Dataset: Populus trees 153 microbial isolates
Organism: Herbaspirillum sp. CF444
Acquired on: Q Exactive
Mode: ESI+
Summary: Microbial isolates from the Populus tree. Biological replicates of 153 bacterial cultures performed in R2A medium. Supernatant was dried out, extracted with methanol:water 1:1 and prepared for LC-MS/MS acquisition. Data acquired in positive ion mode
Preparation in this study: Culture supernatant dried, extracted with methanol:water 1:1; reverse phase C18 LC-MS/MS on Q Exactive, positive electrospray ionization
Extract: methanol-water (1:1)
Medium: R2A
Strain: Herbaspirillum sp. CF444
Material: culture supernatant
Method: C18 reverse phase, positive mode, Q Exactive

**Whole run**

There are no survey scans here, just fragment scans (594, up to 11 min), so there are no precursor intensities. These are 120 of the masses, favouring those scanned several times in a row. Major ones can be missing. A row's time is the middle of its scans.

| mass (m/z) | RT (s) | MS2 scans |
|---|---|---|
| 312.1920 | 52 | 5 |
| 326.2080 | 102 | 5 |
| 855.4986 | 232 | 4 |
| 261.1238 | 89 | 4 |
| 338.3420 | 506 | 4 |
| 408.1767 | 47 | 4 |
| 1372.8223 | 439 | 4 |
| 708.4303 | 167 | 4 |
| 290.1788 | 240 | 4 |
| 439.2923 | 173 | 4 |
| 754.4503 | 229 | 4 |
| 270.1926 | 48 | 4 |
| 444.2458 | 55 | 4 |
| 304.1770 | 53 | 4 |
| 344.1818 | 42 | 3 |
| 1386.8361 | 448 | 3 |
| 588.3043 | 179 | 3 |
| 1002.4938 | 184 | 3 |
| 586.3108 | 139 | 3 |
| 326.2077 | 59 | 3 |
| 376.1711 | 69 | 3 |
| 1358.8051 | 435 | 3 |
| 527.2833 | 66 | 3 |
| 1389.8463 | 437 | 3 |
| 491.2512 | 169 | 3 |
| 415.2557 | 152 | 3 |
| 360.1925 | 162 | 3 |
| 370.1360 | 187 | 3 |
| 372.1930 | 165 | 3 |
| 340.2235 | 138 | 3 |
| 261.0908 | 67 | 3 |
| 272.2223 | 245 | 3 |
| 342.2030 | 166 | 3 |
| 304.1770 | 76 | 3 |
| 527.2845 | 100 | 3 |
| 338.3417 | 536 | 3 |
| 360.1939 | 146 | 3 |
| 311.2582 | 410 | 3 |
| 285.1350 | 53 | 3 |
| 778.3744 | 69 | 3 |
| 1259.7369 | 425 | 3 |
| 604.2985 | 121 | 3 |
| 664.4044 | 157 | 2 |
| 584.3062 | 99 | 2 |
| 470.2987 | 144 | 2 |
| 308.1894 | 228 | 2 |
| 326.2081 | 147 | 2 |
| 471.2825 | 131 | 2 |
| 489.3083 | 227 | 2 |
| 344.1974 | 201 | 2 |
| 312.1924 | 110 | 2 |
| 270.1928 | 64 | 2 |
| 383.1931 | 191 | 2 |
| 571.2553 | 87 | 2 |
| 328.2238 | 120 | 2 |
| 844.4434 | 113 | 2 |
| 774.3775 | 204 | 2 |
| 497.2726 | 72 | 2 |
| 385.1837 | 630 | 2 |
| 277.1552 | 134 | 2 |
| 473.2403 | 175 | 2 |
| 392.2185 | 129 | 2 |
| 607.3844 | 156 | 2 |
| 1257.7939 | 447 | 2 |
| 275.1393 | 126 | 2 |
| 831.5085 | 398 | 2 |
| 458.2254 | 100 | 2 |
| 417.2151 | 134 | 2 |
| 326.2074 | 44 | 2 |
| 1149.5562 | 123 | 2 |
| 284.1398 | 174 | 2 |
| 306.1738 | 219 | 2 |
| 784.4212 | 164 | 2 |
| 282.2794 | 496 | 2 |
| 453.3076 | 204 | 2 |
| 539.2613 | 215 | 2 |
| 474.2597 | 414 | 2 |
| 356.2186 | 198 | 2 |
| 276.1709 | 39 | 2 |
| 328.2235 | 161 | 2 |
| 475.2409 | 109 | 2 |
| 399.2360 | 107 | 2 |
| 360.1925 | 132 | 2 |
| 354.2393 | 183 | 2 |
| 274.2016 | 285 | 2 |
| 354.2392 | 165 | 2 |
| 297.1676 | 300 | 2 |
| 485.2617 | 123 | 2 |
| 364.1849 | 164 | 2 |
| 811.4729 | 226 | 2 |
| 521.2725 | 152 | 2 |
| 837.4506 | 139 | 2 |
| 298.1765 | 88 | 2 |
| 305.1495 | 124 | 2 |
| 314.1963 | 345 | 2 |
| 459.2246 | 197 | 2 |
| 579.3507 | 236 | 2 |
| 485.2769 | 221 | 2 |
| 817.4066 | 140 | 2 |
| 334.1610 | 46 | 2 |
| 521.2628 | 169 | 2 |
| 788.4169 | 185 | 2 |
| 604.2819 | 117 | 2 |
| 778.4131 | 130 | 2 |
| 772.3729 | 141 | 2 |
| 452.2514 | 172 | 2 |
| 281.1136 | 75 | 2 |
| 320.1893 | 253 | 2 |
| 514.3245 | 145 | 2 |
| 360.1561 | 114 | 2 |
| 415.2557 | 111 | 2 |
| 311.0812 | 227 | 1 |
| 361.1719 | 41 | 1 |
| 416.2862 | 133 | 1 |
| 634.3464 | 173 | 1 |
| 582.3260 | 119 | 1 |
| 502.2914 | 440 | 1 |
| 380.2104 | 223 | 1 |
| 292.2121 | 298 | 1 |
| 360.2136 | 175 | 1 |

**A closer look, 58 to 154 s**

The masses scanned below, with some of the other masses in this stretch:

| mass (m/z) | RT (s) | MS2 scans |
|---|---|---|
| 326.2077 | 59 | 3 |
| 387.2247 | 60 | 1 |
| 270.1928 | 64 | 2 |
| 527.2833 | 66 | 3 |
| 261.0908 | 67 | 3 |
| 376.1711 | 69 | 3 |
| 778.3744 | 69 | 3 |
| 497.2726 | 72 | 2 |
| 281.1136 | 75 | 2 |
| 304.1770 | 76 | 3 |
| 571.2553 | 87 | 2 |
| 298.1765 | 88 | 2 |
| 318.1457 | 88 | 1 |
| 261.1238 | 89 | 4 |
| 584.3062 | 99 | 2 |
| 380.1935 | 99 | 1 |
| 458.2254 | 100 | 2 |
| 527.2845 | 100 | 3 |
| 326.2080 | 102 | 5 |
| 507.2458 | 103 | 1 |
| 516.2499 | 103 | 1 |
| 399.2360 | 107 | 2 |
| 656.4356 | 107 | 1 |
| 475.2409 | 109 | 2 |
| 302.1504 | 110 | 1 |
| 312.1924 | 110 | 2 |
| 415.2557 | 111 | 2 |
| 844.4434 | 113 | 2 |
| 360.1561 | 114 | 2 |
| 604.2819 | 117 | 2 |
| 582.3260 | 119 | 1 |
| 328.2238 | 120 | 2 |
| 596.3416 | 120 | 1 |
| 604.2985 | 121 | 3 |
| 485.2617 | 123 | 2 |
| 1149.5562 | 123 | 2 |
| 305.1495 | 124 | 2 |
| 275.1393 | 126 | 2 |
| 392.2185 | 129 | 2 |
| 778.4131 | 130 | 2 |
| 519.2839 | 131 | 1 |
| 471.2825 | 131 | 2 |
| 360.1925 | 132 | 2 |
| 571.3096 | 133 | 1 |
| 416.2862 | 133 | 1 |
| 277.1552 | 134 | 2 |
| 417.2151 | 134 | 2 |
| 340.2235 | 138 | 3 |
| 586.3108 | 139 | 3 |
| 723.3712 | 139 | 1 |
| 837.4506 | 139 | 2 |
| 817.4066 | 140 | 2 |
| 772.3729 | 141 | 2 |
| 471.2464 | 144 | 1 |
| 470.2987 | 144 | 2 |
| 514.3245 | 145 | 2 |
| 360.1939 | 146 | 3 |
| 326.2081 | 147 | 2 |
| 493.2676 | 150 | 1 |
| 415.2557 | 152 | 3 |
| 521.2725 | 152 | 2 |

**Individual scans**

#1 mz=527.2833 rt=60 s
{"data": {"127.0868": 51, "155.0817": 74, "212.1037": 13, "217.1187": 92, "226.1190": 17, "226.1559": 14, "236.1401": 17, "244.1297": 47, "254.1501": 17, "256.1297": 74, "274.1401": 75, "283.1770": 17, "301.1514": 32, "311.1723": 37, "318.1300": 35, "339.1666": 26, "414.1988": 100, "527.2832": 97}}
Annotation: Likely formula C23H38N6O8 ([M+H]+, ion C23H39N6O8+). Estimated probability 0.85. Class: Polypeptides.
Annotated peaks: 127.0868 C6H11N2O+; 155.0817 C7H11N2O2+; 212.1037 C9H14N3O3+; 217.1187 C9H17N2O4+; 226.1190 C10H16N3O3+; 226.1559 C11H20N3O2+; 236.1401 C12H18N3O2+; 244.1297 C10H18N3O4+; 254.1501 C12H20N3O3+; 256.1297 C11H18N3O4+; 274.1401 C11H20N3O5+; 283.1770 C13H23N4O3+; 301.1514 C12H21N4O5+; 311.1723 C14H23N4O4+; 318.1300 C12H20N3O7+; 339.1666 C15H23N4O5+ (loss of C8H16N2O3); 414.1988 C17H28N5O7+ (loss of C6H11NO); 527.2832 precursor
Possible structures for C23H38N6O8 [M+H]+ (probability): 0.11 CC(C)C(NC(=O)C1CCCN1C(=O)CN)C(=O)NCC(=O)N1CCCC1C(=O)NC(C(=O)O)C(C)O (in silico); 0.89 something else

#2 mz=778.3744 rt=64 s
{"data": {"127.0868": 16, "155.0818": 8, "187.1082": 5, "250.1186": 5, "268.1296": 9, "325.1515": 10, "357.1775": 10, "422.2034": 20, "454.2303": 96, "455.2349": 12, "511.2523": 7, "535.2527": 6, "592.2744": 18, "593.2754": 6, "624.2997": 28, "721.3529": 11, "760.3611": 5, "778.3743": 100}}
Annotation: Likely formula C34H51N9O12 ([M+H]+, ion C34H52N9O12+). Estimated probability 0.89.
Annotated peaks: 127.0868 C6H11N2O+; 155.0818 C7H11N2O2+; 187.1082 C8H15N2O3+; 250.1186 C12H16N3O3+; 268.1296 C12H18N3O4+; 721.3529 C32H49N8O11+ (loss of C2H3NO); 760.3611 C34H50N9O11+ (loss of H2O); 778.3743 precursor
Possible structures for C34H51N9O12 [M+H]+ (probability): 0.12 CC(NC(=O)C1CCCN1C(=O)CNC(=O)C1CC(O)CN1C(=O)C1CCCN1C(=O)CNC(=O)C1CC(O)CN1C(=O)C1CCCN1C(=O)CN)C(=O)O (in silico); 0.88 something else

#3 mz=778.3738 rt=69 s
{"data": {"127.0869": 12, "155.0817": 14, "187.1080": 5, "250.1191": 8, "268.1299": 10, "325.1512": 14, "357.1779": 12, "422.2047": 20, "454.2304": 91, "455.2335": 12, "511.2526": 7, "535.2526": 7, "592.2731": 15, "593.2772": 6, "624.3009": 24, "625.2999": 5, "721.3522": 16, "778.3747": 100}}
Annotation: Likely formula C34H51N9O12 ([M+H]+, ion C34H52N9O12+). Estimated probability 0.89.
Annotated peaks: 127.0869 C6H11N2O+; 155.0817 C7H11N2O2+; 187.1080 C8H15N2O3+; 250.1191 C12H16N3O3+; 592.2731 C26H38N7O9+ (loss of C8H14N2O3); 625.2999 C31H41N6O8+ (loss of C3H11N3O4); 721.3522 C32H49N8O11+ (loss of C2H3NO); 778.3747 precursor
Possible structures for C34H51N9O12 [M+H]+ (probability): 0.12 CC(NC(=O)C1CCCN1C(=O)CNC(=O)C1CC(O)CN1C(=O)C1CCCN1C(=O)CNC(=O)C1CC(O)CN1C(=O)C1CCCN1C(=O)CN)C(=O)O (in silico); 0.88 something else

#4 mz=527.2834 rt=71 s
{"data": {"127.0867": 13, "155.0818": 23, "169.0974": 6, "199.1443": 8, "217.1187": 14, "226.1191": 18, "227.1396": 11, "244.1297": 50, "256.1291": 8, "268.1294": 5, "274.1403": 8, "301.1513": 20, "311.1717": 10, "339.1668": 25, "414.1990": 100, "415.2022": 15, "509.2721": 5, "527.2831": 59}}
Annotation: By mass alone: 169.0974 C8H13N2O2+, 155.0818 C7H11N2O2+, 127.0867 C6H11N2O+. Tentative formulas, best first: C23H39N6O8+, score 0.29. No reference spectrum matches.

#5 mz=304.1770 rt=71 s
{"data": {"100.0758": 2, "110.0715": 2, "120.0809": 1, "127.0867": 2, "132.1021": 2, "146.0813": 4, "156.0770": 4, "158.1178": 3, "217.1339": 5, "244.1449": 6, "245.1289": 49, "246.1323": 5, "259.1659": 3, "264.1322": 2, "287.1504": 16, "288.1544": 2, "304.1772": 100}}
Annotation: Tentatively N=C(N)NCCCC1NC(=O)C(Cc2ccccc2)NC1=O or a related isomer (C15H21N5O2, [M+H]+). Estimated probability 0.64. Class: Carboxylic acids and derivatives.
Annotated peaks: 100.0758 C5H10NO+; 110.0715 C5H8N3+ (loss of C10H14N2O2); 127.0867 C6H11N2O+ (loss of C9H11N3O); 156.0770 C6H10N3O2+ (loss of C9H12N2); 158.1178 C8H16NO2+ (loss of C7H6N4); 217.1339 C13H17N2O+ (loss of C2H5N3O); 244.1449 C14H18N3O+ (loss of CH4N2O); 245.1289 C14H17N2O2+ (loss of CH5N3); 287.1504 C15H19N4O2+ (loss of NH3); 304.1772 precursor

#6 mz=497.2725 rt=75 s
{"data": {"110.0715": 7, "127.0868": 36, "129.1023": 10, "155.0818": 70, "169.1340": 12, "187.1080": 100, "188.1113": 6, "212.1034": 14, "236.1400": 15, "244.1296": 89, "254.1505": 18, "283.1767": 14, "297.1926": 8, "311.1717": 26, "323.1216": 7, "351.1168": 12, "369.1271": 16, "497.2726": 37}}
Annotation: Likely CC(NC(=O)C1CCCN1C(=O)CNC(=O)C(NC(=O)C1CCCN1C(=O)CN)C(C)C)C(=O)O or a close isomer (C22H36N6O7, [M+H]+). Estimated probability 0.73. Class: Polypeptides.
Annotated peaks: 110.0715 C5H8N3+; 127.0868 C6H11N2O+; 129.1023 C6H13N2O+; 155.0818 C7H11N2O2+; 169.1340 C9H17N2O+; 187.1080 C8H15N2O3+; 212.1034 C9H14N3O3+; 236.1400 C12H18N3O2+; 244.1296 C10H18N3O4+; 254.1505 C12H20N3O3+; 283.1767 C13H23N4O3+; 297.1926 C14H25N4O3+; 311.1717 C14H23N4O4+ (loss of C8H14N2O3); 351.1168 C14H17N5O6+•; 369.1271 C14H19N5O7+•; 497.2726 precursor

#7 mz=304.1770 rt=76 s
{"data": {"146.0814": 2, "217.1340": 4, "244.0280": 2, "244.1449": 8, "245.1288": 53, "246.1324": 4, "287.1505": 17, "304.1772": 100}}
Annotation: Tentatively N=C(N)NCCCC1NC(=O)C(Cc2ccccc2)NC1=O or a related isomer (C15H21N5O2, [M+H]+). Estimated probability 0.66. Class: Carboxylic acids and derivatives.
Annotated peaks: 217.1340 C13H17N2O+ (loss of C2H5N3O); 244.1449 C14H18N3O+ (loss of CH4N2O); 245.1288 C14H17N2O2+ (loss of CH5N3); 287.1505 C15H19N4O2+ (loss of NH3); 304.1772 precursor

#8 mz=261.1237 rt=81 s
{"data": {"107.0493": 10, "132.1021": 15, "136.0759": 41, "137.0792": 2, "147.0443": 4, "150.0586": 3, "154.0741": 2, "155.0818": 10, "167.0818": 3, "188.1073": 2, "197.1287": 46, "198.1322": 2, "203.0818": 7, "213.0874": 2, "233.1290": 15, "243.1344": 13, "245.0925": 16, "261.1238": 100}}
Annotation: Composition C14H17N2O3+; not identified further. Estimated probability 0.99. Class: Carboxylic acids and derivatives.
Annotated peaks: 107.0493 C7H7O+ (loss of C7H10N2O2); 136.0759 C8H10NO+ (loss of C6H7NO2); 147.0443 C9H7O2+ (loss of C5H10N2O); 155.0818 C7H11N2O2+ (loss of C7H6O); 167.0818 C8H11N2O2+ (loss of C6H6O); 188.1073 C12H14NO+ (loss of C2H3NO2); 203.0818 C11H11N2O2+ (loss of C3H6O); 233.1290 C13H17N2O2+ (loss of CO); 245.0925 C13H13N2O3+ (loss of CH4); 261.1238 precursor

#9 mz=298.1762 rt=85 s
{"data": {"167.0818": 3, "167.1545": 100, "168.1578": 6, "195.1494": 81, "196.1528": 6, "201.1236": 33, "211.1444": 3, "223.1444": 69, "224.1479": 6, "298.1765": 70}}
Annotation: Ion formula probably C14H24N3O4+. Estimated probability 0.52.
Annotated peaks: 167.1545 C10H19N2+ (loss of C4H5NO4); 195.1494 C11H19N2O+ (loss of C3H5NO3); 201.1236 C9H17N2O3+ (loss of C5H7NO); 223.1444 C12H19N2O2+ (loss of C2H5NO2); 298.1765 precursor

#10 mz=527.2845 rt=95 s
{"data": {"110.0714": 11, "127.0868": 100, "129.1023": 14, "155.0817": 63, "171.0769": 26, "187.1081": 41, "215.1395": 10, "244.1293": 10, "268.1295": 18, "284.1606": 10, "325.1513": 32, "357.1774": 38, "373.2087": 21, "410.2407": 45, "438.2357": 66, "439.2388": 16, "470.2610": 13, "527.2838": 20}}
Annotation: Likely formula C23H38N6O8 ([M+H]+, ion C23H39N6O8+). Estimated probability 0.90.
Annotated peaks: 110.0714 C5H8N3+; 127.0868 C6H11N2O+; 129.1023 C6H13N2O+; 155.0817 C7H11N2O2+; 171.0769 C7H11N2O3+; 187.1081 C8H15N2O3+; 215.1395 C10H19N2O3+; 244.1293 C10H18N3O4+; 268.1295 C12H18N3O4+; 284.1606 C13H22N3O4+; 325.1513 C14H21N4O5+; 357.1774 C15H25N4O6+ (loss of C8H14N2O2); 373.2087 C16H29N4O6+ (loss of C7H10N2O2); 410.2407 C19H32N5O5+ (loss of C4H7NO3); 438.2357 C20H32N5O6+ (loss of C3H7NO2); 470.2610 C21H36N5O7+ (loss of C2H3NO); 527.2838 precursor

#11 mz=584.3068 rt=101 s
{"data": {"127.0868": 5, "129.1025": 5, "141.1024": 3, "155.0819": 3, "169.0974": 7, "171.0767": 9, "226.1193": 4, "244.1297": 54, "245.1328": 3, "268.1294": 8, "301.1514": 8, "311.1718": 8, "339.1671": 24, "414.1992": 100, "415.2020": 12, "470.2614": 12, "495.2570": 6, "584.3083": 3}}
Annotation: Ion formula probably C25H42N7O9+. Estimated probability 0.67.
Annotated peaks: 127.0868 C6H11N2O+; 129.1025 C6H13N2O+; 169.0974 C8H13N2O2+; 171.0767 C7H11N2O3+; 244.1297 C10H18N3O4+; 268.1294 C12H18N3O4+; 301.1514 C12H21N4O5+; 311.1718 C14H23N4O4+; 339.1671 C15H23N4O5+; 414.1992 C17H28N5O7+ (loss of C8H14N2O2); 470.2614 C21H36N5O7+ (loss of C4H6N2O2); 495.2570 C22H35N6O7+ (loss of C3H7NO2); 584.3083 precursor

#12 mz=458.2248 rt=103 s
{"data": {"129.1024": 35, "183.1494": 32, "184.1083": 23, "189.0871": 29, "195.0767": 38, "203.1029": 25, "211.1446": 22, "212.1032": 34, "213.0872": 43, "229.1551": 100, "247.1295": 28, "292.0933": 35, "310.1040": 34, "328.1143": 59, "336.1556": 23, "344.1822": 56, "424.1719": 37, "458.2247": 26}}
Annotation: Likely formula C19H31N5O8 ([M+H]+, ion C19H32N5O8+). Estimated probability 0.97.
Annotated peaks: 129.1024 C6H13N2O+; 183.1494 C10H19N2O+; 184.1083 C8H14N3O2+; 189.0871 C7H13N2O4+; 195.0767 C9H11N2O3+; 203.1029 C8H15N2O4+; 211.1446 C11H19N2O2+; 212.1032 C9H14N3O3+; 213.0872 C9H13N2O4+; 229.1551 C11H21N2O3+; 247.1295 C10H19N2O5+; 292.0933 C15H16O6+•; 310.1040 C13H16N3O6+ (loss of C6H16N2O2); 328.1143 C13H18N3O7+ (loss of C6H14N2O); 336.1556 C16H22N3O5+ (loss of C3H10N2O3); 344.1822 C15H26N3O6+ (loss of C4H6N2O2); 458.2247 precursor

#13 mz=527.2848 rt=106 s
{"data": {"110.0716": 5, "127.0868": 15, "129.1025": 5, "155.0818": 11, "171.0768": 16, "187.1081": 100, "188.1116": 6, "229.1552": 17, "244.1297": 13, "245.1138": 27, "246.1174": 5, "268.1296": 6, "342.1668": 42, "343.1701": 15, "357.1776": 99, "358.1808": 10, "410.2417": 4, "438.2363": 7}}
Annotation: Ion formula probably C23H39N6O8+. A better scan would help confirm this. Estimated probability 0.73.
Annotated peaks: 110.0716 C5H8N3+; 127.0868 C6H11N2O+; 129.1025 C6H13N2O+; 155.0818 C7H11N2O2+; 171.0768 C7H11N2O3+; 187.1081 C8H15N2O3+; 229.1552 C11H21N2O3+; 244.1297 C10H18N3O4+; 268.1296 C12H18N3O4+; 342.1668 C15H24N3O6+ (loss of C8H15N3O2); 357.1776 C15H25N4O6+ (loss of C8H14N2O2)

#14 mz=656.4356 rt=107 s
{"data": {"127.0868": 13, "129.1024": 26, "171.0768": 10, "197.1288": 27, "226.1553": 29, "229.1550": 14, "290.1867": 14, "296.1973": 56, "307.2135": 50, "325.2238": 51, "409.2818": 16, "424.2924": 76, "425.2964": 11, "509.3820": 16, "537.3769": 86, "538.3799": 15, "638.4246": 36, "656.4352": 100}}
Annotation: Likely formula C31H57N7O8 ([M+H]+, ion C31H58N7O8+). Estimated probability 0.98.
Annotated peaks: 127.0868 C6H11N2O+; 129.1024 C6H13N2O+; 171.0768 C7H11N2O3+; 197.1288 C10H17N2O2+; 226.1553 C11H20N3O2+; 229.1550 C11H21N2O3+; 290.1867 C16H24N3O2+; 296.1973 C15H26N3O3+; 307.2135 C16H27N4O2+; 325.2238 C16H29N4O3+; 409.2818 C21H37N4O4+; 537.3769 C27H49N6O5+ (loss of C4H9NO3); 638.4246 C31H56N7O7+ (loss of H2O); 656.4352 precursor

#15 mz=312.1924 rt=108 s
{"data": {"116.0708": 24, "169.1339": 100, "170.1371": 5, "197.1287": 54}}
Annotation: Tentatively Pro-Val-Pro, CC(C)C(NC(=O)C1CCCN1)C(=O)N1CCCC1C(=O)O or a related isomer (C15H25N3O4, [M+H]+). Estimated probability 0.52. Class: Carboxylic acids and derivatives.
Annotated peaks: 116.0708 C5H10NO2+ (loss of C10H16N2O2); 169.1339 C9H17N2O+ (loss of C6H9NO3); 197.1287 C10H17N2O2+ (loss of C5H9NO2)
Possible structures for C15H25N3O4 [M+H]+ (probability): 0.30 Pro-Val-Pro, CC(C)C(NC(=O)C1CCCN1)C(=O)N1CCCC1C(=O)O; 0.11 Val-pro-pro, CC(C)C(N)C(=O)N1CCCC1C(=O)N1CCCC1C(=O)O; 0.59 something else

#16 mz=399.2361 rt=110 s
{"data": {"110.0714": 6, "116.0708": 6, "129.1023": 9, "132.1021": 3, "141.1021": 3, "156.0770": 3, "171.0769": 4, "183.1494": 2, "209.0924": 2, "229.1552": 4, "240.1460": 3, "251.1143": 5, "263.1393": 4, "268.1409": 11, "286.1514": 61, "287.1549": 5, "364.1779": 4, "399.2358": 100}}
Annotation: Ion formula probably C17H31N6O5+. Estimated probability 0.52.
Annotated peaks: 110.0714 C5H8N3+; 116.0708 C5H10NO2+; 129.1023 C6H13N2O+; 132.1021 C6H14NO2+; 141.1021 C7H13N2O+; 156.0770 C6H10N3O2+; 171.0769 C7H11N2O3+; 209.0924 C10H13N2O3+ (loss of C7H18N4O2); 229.1552 C11H21N2O3+ (loss of C6H10N4O2); 240.1460 C10H18N5O2+ (loss of C7H13NO3); 251.1143 C11H15N4O3+ (loss of C6H16N2O2); 263.1393 C14H19N2O3+ (loss of C3H12N4O2); 268.1409 C11H18N5O3+ (loss of C6H13NO2); 286.1514 C11H20N5O4+ (loss of C6H11NO); 399.2358 precursor

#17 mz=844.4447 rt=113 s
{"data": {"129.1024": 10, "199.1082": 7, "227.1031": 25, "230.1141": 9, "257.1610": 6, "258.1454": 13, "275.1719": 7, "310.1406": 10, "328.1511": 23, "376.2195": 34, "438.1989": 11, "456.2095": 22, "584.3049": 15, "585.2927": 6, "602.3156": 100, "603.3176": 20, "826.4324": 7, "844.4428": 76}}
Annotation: Ion formula probably C36H62N9O14+. Estimated probability 0.68.
Annotated peaks: 129.1024 C6H13N2O+; 199.1082 C9H15N2O3+; 227.1031 C10H15N2O4+; 230.1141 C9H16N3O4+; 257.1610 C11H21N4O3+; 826.4324 C36H60N9O13+ (loss of H2O); 844.4428 precursor

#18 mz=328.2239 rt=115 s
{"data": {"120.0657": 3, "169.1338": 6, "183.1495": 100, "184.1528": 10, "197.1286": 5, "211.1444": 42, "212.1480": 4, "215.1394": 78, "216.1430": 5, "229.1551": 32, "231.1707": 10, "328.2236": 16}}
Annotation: Likely formula C16H29N3O4 ([M+H]+, ion C16H30N3O4+). Estimated probability 0.97.
Annotated peaks: 169.1338 C9H17N2O+ (loss of C7H13NO3); 183.1495 C10H19N2O+ (loss of C6H11NO3); 197.1286 C10H17N2O2+ (loss of C6H13NO2); 211.1444 C11H19N2O2+ (loss of C5H11NO2); 215.1394 C10H19N2O3+ (loss of C6H11NO); 229.1551 C11H21N2O3+ (loss of C5H9NO); 231.1707 C11H23N2O3+ (loss of C5H7NO); 328.2236 precursor
Possible structures for C16H29N3O4 [M+H]+ (probability): 0.28 Ile-Pro-Val, CCC(C)C(N)C(=O)N1CCCC1C(=O)NC(C(=O)O)C(C)C; 0.14 Leu-Pro-Val, CC(C)CC(N)C(=O)N1CCCC1C(=O)NC(C(=O)O)C(C)C; 0.08 Diprotin B, CC(C)CC(NC(=O)C1CCCN1C(=O)C(N)C(C)C)C(=O)O; 0.06 CCC(C)C(NC(=O)C1CCCN1C(=O)C(N)C(C)C)C(=O)O; 0.44 something else

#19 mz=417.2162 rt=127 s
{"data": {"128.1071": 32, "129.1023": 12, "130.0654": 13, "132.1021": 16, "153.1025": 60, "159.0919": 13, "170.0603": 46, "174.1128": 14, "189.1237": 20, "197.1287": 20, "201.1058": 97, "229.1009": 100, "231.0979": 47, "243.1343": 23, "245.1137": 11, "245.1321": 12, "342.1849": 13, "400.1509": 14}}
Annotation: Likely formula C18H32N4O5S ([M+H]+, ion C18H33N4O5S+). Estimated probability 0.90.
Annotated peaks: 128.1071 C7H14NO+; 129.1023 C6H13N2O+; 130.0654 C9H8N+; 132.1021 C6H14NO2+; 153.1025 C8H13N2O+; 159.0919 C10H11N2+; 174.1128 C8H16NO3+; 189.1237 C8H17N2O3+; 197.1287 C10H17N2O2+; 201.1058 C9H17N2OS+; 231.0979 C9H15N2O5+ (loss of C9H18N2S); 243.1343 C11H19N2O4+ (loss of C7H14N2OS); 245.1137 C10H17N2O5+ (loss of C8H16N2S); 245.1321 C11H21N2O2S+ (loss of C7H12N2O3); 342.1849 C16H28N3O3S+ (loss of C2H5NO2)

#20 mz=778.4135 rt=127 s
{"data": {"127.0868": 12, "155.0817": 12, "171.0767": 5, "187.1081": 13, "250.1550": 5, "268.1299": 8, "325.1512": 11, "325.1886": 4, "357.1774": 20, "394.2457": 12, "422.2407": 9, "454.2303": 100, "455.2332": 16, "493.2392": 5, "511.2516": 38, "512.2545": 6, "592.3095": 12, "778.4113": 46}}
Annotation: Ion formula probably C35H56N9O11+. Estimated probability 0.71.
Annotated peaks: 127.0868 C6H11N2O+; 155.0817 C7H11N2O2+; 171.0767 C7H11N2O3+; 187.1081 C8H15N2O3+; 250.1550 C13H20N3O2+; 511.2516 C22H35N6O8+; 592.3095 C27H42N7O8+ (loss of C8H14N2O3); 778.4113 precursor
Possible structures for C35H55N9O11 [M+H]+ (probability): 0.11 CC(C)CC(NC(=O)C1CCCN1C(=O)CN)C(=O)NCC(=O)N1CCCC1C(=O)N1CC(O)CC1C(=O)NCC(=O)N1CCCC1C(=O)NC(C)C(=O)O (in silico); 0.89 something else

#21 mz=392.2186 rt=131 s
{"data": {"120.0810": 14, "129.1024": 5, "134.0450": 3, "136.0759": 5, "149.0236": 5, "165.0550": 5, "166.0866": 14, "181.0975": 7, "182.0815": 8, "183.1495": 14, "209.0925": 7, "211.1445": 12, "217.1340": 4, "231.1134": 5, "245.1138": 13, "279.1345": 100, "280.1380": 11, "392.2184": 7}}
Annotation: Tentatively Ile-Pro-Tyr, CCC(C)C(N)C(=O)N1CCCC1C(=O)NC(Cc1ccc(O)cc1)C(=O)O or a related isomer (C20H29N3O5, [M+H]+). Estimated probability 0.52. Class: Carboxylic acids and derivatives.
Annotated peaks: 120.0810 C8H10N+; 129.1024 C6H13N2O+; 136.0759 C8H10NO+; 149.0236 C8H5O3+; 165.0550 C9H9O3+; 166.0866 C9H12NO2+; 181.0975 C9H13N2O2+; 182.0815 C9H12NO3+; 183.1495 C10H19N2O+; 209.0925 C10H13N2O3+ (loss of C10H17NO2); 211.1445 C11H19N2O2+ (loss of C9H11NO3); 217.1340 C13H17N2O+ (loss of C7H13NO4); 231.1134 C13H15N2O2+ (loss of C7H15NO3); 245.1138 C10H17N2O5+ (loss of C10H13N); 279.1345 C14H19N2O4+ (loss of C6H11NO); 392.2184 precursor
Possible structures for C20H29N3O5 [M+H]+ (probability): 0.16 Ile-Pro-Tyr, CCC(C)C(N)C(=O)N1CCCC1C(=O)NC(Cc1ccc(O)cc1)C(=O)O; 0.11 Leu-Pro-Tyr, CC(C)CC(N)C(=O)N1CCCC1C(=O)NC(Cc1ccc(O)cc1)C(=O)O; 0.73 something else

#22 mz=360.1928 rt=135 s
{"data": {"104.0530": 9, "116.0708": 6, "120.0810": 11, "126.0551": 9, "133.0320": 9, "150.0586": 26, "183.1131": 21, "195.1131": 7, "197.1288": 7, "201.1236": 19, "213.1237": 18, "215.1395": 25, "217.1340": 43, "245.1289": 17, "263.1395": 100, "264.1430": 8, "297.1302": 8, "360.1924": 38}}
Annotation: Tentatively Pro-Pro-Phe, O=C(O)C(Cc1ccccc1)NC(=O)C1CCCN1C(=O)C1CCCN1 or a related isomer (C19H25N3O4, [M+H]+). Estimated probability 0.53. Class: Polypeptides.
Annotated peaks: 116.0708 C5H10NO2+; 120.0810 C8H10N+; 126.0551 C6H8NO2+; 183.1131 C9H15N2O2+ (loss of C10H11NO2); 195.1131 C10H15N2O2+ (loss of C9H11NO2); 197.1288 C10H17N2O2+ (loss of C9H9NO2); 201.1236 C9H17N2O3+ (loss of C10H9NO); 213.1237 C10H17N2O3+ (loss of C9H9NO); 215.1395 C10H19N2O3+ (loss of C9H7NO); 217.1340 C13H17N2O+ (loss of C6H9NO3); 245.1289 C14H17N2O2+ (loss of C5H9NO2); 263.1395 C14H19N2O3+ (loss of C5H7NO); 360.1924 precursor

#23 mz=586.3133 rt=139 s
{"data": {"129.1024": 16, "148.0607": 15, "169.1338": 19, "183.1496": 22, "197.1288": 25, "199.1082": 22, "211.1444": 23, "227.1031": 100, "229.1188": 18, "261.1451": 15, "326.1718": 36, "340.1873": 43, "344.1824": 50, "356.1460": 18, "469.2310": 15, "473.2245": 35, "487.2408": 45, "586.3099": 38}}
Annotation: By mass alone: 169.1338 C9H17N2O+, 148.0607 C5H10NO4+, 129.1024 C6H13N2O+. No confident formula. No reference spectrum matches.

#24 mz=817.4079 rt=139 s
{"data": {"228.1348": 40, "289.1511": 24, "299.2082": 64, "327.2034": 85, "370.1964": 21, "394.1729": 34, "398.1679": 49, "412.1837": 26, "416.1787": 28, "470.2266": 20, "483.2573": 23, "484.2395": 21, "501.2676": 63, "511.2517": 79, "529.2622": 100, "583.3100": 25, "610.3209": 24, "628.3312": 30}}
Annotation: No confident formula. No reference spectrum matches.

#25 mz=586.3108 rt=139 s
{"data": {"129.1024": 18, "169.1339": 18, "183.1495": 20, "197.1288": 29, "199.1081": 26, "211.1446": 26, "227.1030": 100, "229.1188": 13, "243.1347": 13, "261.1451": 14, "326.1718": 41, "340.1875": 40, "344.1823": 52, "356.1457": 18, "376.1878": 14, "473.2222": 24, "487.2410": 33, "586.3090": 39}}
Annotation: Likely formula C26H43N5O10 ([M+H]+, ion C26H44N5O10+). Estimated probability 0.86.
Annotated peaks: 129.1024 C6H13N2O+; 169.1339 C9H17N2O+; 183.1495 C10H19N2O+; 197.1288 C10H17N2O2+; 199.1081 C9H15N2O3+; 211.1446 C11H19N2O2+; 227.1030 C10H15N2O4+; 229.1188 C10H17N2O4+; 243.1347 C11H19N2O4+; 261.1451 C11H21N2O5+; 326.1718 C15H24N3O5+; 340.1875 C16H26N3O5+; 344.1823 C15H26N3O6+; 356.1457 C15H22N3O7+; 376.1878 C19H26N3O5+; 487.2410 C21H35N4O9+ (loss of C5H9NO); 586.3090 precursor

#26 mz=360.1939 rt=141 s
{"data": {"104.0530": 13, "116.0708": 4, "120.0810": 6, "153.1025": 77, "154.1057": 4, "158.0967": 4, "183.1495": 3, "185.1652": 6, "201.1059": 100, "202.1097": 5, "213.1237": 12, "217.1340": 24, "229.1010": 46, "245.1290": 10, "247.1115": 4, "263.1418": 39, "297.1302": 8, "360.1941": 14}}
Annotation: Likely formula C16H29N3O4S ([M+H]+, ion C16H30N3O4S+). Estimated probability 0.86.
Annotated peaks: 104.0530 C4H10NS+; 116.0708 C5H10NO2+; 120.0810 C8H10N+; 153.1025 C8H13N2O+; 185.1652 C10H21N2O+ (loss of C6H9NO3S); 201.1059 C9H17N2OS+ (loss of C7H13NO3); 213.1237 C10H17N2O3+ (loss of C6H13NOS); 217.1340 C13H17N2O+; 229.1010 C10H17N2O2S+ (loss of C6H13NO2); 245.1290 C14H17N2O2+; 247.1115 C10H19N2O3S+ (loss of C6H11NO); 263.1418 C11H23N2O3S+ (loss of C5H7NO); 360.1941 precursor

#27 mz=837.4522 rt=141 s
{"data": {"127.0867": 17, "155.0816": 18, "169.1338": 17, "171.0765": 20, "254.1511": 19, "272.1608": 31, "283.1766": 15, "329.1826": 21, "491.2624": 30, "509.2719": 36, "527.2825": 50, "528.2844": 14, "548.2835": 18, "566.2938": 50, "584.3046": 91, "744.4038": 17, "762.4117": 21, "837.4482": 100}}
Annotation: By mass alone: 171.0765 C7H11N2O3+, 169.1338 C9H17N2O+, 155.0816 C7H11N2O2+, 127.0867 C6H11N2O+. No confident formula. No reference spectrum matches.

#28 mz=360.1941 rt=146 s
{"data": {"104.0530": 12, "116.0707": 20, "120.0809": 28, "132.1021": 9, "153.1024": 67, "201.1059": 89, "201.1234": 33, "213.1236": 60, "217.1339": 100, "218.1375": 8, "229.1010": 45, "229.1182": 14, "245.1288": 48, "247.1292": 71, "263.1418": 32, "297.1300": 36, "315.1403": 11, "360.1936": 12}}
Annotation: Reads as calcium adduct ion (CaC15H32N2O5+). Estimated probability 0.52.

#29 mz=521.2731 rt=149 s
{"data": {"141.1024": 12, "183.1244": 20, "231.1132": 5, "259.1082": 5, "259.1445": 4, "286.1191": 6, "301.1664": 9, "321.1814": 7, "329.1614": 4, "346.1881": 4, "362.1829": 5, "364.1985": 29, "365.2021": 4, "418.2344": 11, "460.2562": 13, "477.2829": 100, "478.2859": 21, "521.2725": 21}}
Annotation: Ion formula probably C24H37N6O7+. Estimated probability 0.60.
Annotated peaks: 141.1024 C7H13N2O+; 183.1244 C8H15N4O+; 231.1132 C13H15N2O2+; 259.1082 C14H15N2O3+; 286.1191 C15H16N3O3+; 301.1664 C16H21N4O2+; 321.1814 C17H25N2O4+; 329.1614 C17H21N4O3+ (loss of C7H16N2O4); 362.1829 C17H24N5O4+ (loss of C7H13NO3); 364.1985 C17H26N5O4+ (loss of C7H11NO3); 418.2344 C22H32N3O5+ (loss of C2H5N3O2); 460.2562 C23H34N5O5+ (loss of CH3NO2); 477.2829 C23H37N6O5+ (loss of CO2); 521.2725 precursor

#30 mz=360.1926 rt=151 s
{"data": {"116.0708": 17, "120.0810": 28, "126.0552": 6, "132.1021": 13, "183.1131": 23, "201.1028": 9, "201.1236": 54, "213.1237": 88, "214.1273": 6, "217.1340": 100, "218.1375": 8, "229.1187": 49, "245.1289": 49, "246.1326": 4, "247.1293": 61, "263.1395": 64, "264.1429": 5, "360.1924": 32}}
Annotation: Tentatively Pro-Pro-Phe, O=C(O)C(Cc1ccccc1)NC(=O)C1CCCN1C(=O)C1CCCN1 or a related isomer (C19H25N3O4, [M+H]+). Estimated probability 0.51. Class: Polypeptides.
Annotated peaks: 116.0708 C5H10NO2+; 120.0810 C8H10N+; 126.0552 C6H8NO2+; 132.1021 C6H14NO2+; 183.1131 C9H15N2O2+ (loss of C10H11NO2); 201.1028 C12H13N2O+ (loss of C7H13NO3); 201.1236 C9H17N2O3+ (loss of C10H9NO); 213.1237 C10H17N2O3+ (loss of C9H9NO); 217.1340 C13H17N2O+ (loss of C6H9NO3); 229.1187 C10H17N2O4+ (loss of C9H9N); 245.1289 C14H17N2O2+ (loss of C5H9NO2); 263.1395 C14H19N2O3+ (loss of C5H7NO); 360.1924 precursor

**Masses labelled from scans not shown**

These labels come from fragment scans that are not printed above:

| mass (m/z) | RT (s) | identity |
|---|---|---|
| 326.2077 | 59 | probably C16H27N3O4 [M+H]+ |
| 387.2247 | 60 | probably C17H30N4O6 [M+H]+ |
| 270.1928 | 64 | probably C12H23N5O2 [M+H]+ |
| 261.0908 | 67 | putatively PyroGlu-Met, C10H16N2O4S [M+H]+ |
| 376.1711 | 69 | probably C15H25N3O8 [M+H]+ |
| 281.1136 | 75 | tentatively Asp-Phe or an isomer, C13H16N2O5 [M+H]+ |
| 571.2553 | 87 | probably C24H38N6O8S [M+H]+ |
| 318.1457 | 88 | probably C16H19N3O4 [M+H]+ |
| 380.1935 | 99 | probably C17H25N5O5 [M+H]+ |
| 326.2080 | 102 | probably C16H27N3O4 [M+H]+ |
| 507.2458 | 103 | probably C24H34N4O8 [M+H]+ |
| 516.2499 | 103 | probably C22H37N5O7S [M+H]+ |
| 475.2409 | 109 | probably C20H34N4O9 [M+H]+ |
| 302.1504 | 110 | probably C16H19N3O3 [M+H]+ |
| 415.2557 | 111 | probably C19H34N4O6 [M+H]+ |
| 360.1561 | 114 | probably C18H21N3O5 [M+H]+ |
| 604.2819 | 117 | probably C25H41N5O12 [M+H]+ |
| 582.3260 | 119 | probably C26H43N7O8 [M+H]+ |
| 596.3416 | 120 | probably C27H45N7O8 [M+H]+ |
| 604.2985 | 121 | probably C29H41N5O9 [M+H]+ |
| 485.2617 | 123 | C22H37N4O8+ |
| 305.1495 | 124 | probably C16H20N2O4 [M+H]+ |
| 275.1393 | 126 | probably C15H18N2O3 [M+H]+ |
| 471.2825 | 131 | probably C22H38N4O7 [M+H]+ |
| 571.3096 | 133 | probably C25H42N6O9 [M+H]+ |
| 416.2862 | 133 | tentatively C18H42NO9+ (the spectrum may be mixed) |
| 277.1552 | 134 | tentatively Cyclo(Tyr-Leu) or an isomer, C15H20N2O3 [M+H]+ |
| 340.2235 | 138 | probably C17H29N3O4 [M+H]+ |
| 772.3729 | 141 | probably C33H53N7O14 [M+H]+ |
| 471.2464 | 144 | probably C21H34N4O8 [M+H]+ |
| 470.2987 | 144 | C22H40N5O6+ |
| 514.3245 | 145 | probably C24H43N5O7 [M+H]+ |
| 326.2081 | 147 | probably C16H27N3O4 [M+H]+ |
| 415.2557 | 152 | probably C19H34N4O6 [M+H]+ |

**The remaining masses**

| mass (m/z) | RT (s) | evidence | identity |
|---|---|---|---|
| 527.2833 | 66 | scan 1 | probably C23H38N6O8 [M+H]+ |
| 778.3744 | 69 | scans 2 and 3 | probably C34H51N9O12 [M+H]+ |
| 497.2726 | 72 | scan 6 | likely CC(NC(=O)C1CCCN1C(=O)CNC(=O)C(NC(=O)C1CCCN1C(=O)CN)C(C)C)C(=O)O or an isomer, C22H36N6O7 [M+H]+ |
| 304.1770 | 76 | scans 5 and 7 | tentatively N=C(N)NCCCC1NC(=O)C(Cc2ccccc2)NC1=O or an isomer, C15H21N5O2 [M+H]+ |
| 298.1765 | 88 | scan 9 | tentatively C14H24N3O4+ |
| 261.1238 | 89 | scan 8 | C14H17N2O3+ |
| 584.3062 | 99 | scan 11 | tentatively C25H42N7O9+ |
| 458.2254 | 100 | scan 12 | probably C19H31N5O8 [M+H]+ |
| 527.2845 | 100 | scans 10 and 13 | probably C23H38N6O8 [M+H]+ |
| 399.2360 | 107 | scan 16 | tentatively C17H31N6O5+ |
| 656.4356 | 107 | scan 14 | probably C31H57N7O8 [M+H]+ |
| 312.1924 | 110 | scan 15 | tentatively Pro-Val-Pro or an isomer, C15H25N3O4 [M+H]+ |
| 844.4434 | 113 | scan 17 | tentatively C36H62N9O14+ |
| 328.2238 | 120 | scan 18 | probably C16H29N3O4 [M+H]+ |
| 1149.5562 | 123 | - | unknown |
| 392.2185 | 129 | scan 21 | tentatively Ile-Pro-Tyr or an isomer, C20H29N3O5 [M+H]+ |
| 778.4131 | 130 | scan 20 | tentatively C35H56N9O11+ |
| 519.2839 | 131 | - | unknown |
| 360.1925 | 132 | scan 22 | tentatively Pro-Pro-Phe or an isomer, C19H25N3O4 [M+H]+ |
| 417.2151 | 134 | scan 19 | probably C18H32N4O5S [M+H]+ |
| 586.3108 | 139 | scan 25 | probably C26H43N5O10 [M+H]+ |
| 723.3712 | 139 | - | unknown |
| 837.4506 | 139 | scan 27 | unknown |
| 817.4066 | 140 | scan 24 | unknown |
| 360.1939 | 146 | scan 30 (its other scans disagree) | tentatively Pro-Pro-Phe or an isomer, C19H25N3O4 [M+H]+ |
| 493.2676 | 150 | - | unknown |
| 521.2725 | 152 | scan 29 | tentatively C24H37N6O7+ |